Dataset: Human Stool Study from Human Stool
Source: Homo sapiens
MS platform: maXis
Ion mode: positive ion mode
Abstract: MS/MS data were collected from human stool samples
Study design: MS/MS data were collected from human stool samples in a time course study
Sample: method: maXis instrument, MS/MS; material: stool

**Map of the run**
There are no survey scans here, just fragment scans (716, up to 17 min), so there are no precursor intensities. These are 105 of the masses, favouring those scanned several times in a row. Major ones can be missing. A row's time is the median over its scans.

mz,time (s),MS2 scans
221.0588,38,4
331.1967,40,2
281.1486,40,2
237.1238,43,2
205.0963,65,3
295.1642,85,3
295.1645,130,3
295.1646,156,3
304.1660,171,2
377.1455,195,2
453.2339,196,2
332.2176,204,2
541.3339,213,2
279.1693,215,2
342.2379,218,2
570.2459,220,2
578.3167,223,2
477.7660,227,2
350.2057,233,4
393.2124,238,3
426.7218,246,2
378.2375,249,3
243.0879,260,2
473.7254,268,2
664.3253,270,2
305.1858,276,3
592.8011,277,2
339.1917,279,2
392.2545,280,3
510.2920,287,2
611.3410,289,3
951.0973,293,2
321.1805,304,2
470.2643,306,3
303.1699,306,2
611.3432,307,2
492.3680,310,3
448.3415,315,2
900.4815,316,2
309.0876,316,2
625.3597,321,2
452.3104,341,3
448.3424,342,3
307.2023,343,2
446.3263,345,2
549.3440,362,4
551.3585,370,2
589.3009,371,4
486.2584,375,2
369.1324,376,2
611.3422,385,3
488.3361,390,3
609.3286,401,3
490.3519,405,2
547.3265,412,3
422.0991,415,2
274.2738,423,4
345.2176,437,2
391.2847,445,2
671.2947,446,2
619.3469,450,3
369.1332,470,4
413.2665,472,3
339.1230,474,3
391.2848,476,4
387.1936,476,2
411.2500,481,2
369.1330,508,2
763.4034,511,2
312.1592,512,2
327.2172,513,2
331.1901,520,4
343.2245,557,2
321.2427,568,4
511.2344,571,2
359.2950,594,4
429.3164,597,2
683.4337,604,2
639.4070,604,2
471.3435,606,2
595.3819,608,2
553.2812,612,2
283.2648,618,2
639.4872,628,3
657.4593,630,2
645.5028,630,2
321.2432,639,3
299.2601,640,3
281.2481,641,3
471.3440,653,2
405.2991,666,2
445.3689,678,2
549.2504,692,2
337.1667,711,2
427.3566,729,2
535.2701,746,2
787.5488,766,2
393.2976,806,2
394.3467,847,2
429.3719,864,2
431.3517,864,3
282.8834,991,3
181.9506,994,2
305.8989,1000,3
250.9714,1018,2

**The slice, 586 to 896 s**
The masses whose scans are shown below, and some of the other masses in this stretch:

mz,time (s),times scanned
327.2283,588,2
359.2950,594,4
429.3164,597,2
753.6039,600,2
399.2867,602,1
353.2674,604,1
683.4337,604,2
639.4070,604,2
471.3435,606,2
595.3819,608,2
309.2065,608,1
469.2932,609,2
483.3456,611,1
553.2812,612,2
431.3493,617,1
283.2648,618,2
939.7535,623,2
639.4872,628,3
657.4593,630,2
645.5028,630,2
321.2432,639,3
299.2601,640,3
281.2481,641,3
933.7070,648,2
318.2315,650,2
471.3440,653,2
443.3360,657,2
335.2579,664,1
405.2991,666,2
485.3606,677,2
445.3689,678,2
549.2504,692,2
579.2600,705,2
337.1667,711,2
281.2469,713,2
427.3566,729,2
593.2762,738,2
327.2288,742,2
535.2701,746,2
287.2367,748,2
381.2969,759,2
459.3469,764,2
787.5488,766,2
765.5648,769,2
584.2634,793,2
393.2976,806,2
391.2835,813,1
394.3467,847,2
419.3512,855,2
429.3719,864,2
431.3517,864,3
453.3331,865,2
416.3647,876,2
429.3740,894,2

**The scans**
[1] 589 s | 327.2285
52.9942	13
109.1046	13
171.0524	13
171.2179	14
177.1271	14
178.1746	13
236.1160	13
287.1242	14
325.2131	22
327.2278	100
Tentative composition C20H32NaO2+. This scan alone may not settle the call. Much of the strong signal is not assigned to this ion.

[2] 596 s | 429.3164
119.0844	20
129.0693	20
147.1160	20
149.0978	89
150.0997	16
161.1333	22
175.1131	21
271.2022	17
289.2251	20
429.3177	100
Low-mass fragments fit 161.1333 C12H17+, 129.0693 C10H9+.

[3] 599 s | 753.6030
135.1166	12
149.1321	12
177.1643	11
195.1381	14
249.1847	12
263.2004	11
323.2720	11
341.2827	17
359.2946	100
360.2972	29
Ion formula C48H81O6+; adduct and structure open.
Peak formulas, by exact mass: 135.1166 C10H15+; 149.1321 C11H17+; 177.1643 C13H21+; 195.1381 C12H19O2+; 249.1847 C16H25O2+; 263.2004 C17H27O2+; 323.2720 C24H35+; 341.2827 C24H37O+; 359.2946 C24H39O2+

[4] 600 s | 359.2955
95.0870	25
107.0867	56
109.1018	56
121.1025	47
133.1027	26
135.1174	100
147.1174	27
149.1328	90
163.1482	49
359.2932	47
[M+H-H2O]+ of C24H40O3; best candidate, uncertain: Lithocholic acid, CC(CCC(=O)O)C1CCC2C3CCC4CC(O)CCC4(C)C3CCC12C. Class: Steroids and steroid derivatives.
Candidates for C24H40O3 [M+H-H2O]+, with the chance of each: Lithocholic acid, CC(CCC(=O)O)C1CCC2C3CCC4CC(O)CCC4(C)C3CCC12C, p=0.59; CC(CCC(=O)O)C1CCC2C3CCC4CCCC(O)C4(C)C3CCC12C, p=0.04; 7alpha-Hydroxy-5beta-cholan-24-oic Acid, CC(CCC(=O)O)C1CCC2C3C(O)CC4CCCCC4(C)C3CCC12C, p=0.03; not listed, p=0.34
Peak formulas, by exact mass: 109.1018 C8H13+; 135.1174 C10H15+; 147.1174 C11H15+; 149.1328 C11H17+; 163.1482 C12H19+; 359.2932 C24H39O2+ precursor

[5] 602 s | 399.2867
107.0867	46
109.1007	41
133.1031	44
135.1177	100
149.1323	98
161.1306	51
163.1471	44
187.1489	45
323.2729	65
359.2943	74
C24H40O3, [M+Na]+: Lithocholic acid or an isomer (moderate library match). CC(CCC(=O)O)C1CCC2C3CCC4CC(O)CCC4(C)C3CCC12C. Class: Lipids and lipid-like molecules / Steroids and steroid derivatives.
Peak formulas, by exact mass: 107.0867 C8H11+; 109.1007 C8H13+; 135.1177 C10H15+; 149.1323 C11H17+; 187.1489 C14H19+

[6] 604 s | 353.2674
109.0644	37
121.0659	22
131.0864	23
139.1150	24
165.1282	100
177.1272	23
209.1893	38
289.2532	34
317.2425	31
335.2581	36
Tentative composition C21H37O4+.
Candidates for C21H36O4 [M+H]+, with the chance of each: CCCCCC(C)(O)C=CC1CCC(=O)C1CCCCCCC(=O)O, p=0.06; CCC=CC(CC)CC(C)=CC1(CC)CC(CC)C(CC(=O)O)OO1, p=0.06; not listed, p=0.88
Peak formulas, by exact mass: 109.0644 C7H9O+; 121.0659 C8H9O+; 131.0864 C10H11+; 165.1282 C11H17O+; 177.1272 C12H17O+; 209.1893 C14H25O+; 289.2532 C20H33O+ loss of CH2O2 + H2O; 335.2581 C21H35O3+ loss of H2O

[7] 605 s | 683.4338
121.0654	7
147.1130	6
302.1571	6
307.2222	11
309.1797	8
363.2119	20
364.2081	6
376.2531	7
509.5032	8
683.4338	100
Low-mass fragments fit 147.1130 C6H15N2O2+, 121.0654 C8H9O+.

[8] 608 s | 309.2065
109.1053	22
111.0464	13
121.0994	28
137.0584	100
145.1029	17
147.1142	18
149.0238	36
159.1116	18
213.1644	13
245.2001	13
Tentative composition C18H29O4+. Much of the strong signal is not assigned to this ion.

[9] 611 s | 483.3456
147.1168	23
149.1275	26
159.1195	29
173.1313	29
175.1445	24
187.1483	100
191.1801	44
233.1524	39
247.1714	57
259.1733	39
Tentative composition C31H47O4+. This scan alone may not settle the call.

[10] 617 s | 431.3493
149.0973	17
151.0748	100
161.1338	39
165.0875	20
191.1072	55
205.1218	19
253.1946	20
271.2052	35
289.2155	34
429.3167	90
Low-mass fragments fit 149.0973 C10H13O+.

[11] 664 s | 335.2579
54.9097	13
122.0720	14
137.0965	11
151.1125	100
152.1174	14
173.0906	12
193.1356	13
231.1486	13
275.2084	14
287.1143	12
Tentative composition C21H35O3+. Much of the strong signal is not assigned to this ion.

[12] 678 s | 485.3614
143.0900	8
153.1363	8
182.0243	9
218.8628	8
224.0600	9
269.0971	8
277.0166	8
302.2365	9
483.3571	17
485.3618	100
Tentative composition C31H49O4+.

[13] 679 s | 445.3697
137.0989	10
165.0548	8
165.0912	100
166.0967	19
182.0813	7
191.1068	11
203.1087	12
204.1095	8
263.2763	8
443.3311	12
Tentative composition C29H49O3+. This scan alone may not settle the call.
Peak formulas, by exact mass: 165.0548 C9H9O3+; 165.0912 C10H13O2+; 191.1068 C12H15O2+

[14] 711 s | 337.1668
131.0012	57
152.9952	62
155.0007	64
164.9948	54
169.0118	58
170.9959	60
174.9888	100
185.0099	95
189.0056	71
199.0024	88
Reads as metal adduct ion.

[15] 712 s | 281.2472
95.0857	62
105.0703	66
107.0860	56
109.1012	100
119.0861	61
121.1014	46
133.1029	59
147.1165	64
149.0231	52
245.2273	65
Likely formula C18H32O2 ([M+H]+, ion C18H33O2+).
Peak formulas, by exact mass: 95.0857 C7H11+; 105.0703 C8H9+; 107.0860 C8H11+; 109.1012 C8H13+; 119.0861 C9H11+; 121.1014 C9H13+; 147.1165 C11H15+; 245.2273 C18H29+ loss of 2 H2O

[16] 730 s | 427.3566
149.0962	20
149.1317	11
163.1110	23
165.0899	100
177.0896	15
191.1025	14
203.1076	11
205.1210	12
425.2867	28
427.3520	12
Ion formula C29H47O2+; adduct and structure open. This scan alone may not settle the call.

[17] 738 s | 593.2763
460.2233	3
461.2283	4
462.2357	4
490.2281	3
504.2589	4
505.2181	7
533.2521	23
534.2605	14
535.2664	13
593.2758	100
Tentative composition C35H37N4O5+. This scan alone may not settle the call.

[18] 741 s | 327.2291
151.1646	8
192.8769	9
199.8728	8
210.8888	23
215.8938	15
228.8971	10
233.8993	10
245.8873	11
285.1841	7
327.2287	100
Tentative composition C20H32NaO2+. This scan alone may not settle the call.

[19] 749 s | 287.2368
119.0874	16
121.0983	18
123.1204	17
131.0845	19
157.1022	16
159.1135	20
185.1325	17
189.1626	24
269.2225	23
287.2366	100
Ion formula C20H31O+; adduct and structure open.

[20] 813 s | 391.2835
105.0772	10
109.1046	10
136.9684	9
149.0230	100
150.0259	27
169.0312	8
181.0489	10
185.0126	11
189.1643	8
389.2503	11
Ion formula C24H39O4+; adduct and structure open. Class: Benzene and substituted derivatives.
Peak formulas, by exact mass: 149.0230 C8H5O3+; 181.0489 C9H9O4+; 189.1643 C14H21+

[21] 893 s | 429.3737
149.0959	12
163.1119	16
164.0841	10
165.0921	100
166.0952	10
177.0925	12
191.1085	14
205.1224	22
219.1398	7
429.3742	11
Ion formula C29H49O2+; adduct and structure open.
Candidates for C29H48O2 [M+H]+, with the chance of each: Cc1c(C)c2c(c(C)c1O)CCC(C)(C=CCC(C)CCCC(C)CCCC(C)C)O2, p=0.26; not listed, p=0.74
Peak formulas, by exact mass: 149.0959 C10H13O+; 163.1119 C11H15O+; 164.0841 C10H12O2+•; 165.0921 C10H13O2+; 205.1224 C13H17O2+; 429.3742 C29H49O2+ precursor

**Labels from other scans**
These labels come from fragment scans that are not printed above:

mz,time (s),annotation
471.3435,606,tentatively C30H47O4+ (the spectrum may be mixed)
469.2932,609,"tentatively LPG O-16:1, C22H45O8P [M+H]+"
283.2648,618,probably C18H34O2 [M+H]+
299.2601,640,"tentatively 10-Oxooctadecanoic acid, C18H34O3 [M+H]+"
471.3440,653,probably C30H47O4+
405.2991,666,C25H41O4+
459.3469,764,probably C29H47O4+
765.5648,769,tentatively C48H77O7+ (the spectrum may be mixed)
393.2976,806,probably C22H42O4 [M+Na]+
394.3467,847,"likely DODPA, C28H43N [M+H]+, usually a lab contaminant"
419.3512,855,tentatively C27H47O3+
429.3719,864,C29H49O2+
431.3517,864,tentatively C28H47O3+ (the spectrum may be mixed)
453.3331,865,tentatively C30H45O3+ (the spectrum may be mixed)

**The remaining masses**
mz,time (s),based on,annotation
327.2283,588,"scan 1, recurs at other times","tentatively C20H32NaO2+ (the spectrum may be mixed) (perhaps background, or a peak's tail)"
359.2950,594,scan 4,"tentatively Lithocholic acid, C24H40O3 [M+H-H2O]+"
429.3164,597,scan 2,no label
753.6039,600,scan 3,C48H81O6+
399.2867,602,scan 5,"tentatively Lithocholic acid or an isomer, C24H40O3 [M+Na]+"
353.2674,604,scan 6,tentatively C21H37O4+
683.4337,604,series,"likely an ethoxylated polymer, in a series 44.026 Da apart in neutral mass"
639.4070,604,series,"likely an ethoxylated polymer, in a series 44.026 Da apart in neutral mass"
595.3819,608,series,"likely an ethoxylated polymer, in a series 44.026 Da apart in neutral mass"
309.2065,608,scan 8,tentatively C18H29O4+ (the spectrum may be mixed)
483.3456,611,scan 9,tentatively C31H47O4+
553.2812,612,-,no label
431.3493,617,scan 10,no label
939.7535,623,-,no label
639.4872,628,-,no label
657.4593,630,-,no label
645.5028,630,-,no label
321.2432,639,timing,probably [M+Na]+ of the molecule that gives 299.2601 (tentatively 10-Oxooctadecanoic acid)
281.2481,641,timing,probably [M+H-H2O]+ of the molecule that gives 299.2601 (tentatively 10-Oxooctadecanoic acid)
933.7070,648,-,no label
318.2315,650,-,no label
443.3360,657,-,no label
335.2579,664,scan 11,tentatively C21H35O3+ (the spectrum may be mixed)
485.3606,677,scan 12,tentatively C31H49O4+
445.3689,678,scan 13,tentatively C29H49O3+
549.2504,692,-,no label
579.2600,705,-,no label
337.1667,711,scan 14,probably a metal adduct ion
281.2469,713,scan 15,probably C18H32O2 [M+H]+
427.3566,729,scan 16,probably C29H47O2+
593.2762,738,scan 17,tentatively C35H37N4O5+
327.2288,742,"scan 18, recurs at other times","tentatively C20H32NaO2+ (perhaps background, or a peak's tail)"
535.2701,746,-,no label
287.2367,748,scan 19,probably C20H31O+
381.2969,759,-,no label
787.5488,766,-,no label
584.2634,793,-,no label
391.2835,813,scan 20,C24H39O4+
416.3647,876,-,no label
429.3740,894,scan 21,C29H49O2+

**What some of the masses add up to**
- At 640 s, 3 masses probably come from one molecule, tentatively 10-Oxooctadecanoic acid (C18H34O3): 299.2601 [M+H]+, 321.2432 [M+Na]+ and 281.2481 [M+H-H2O]+.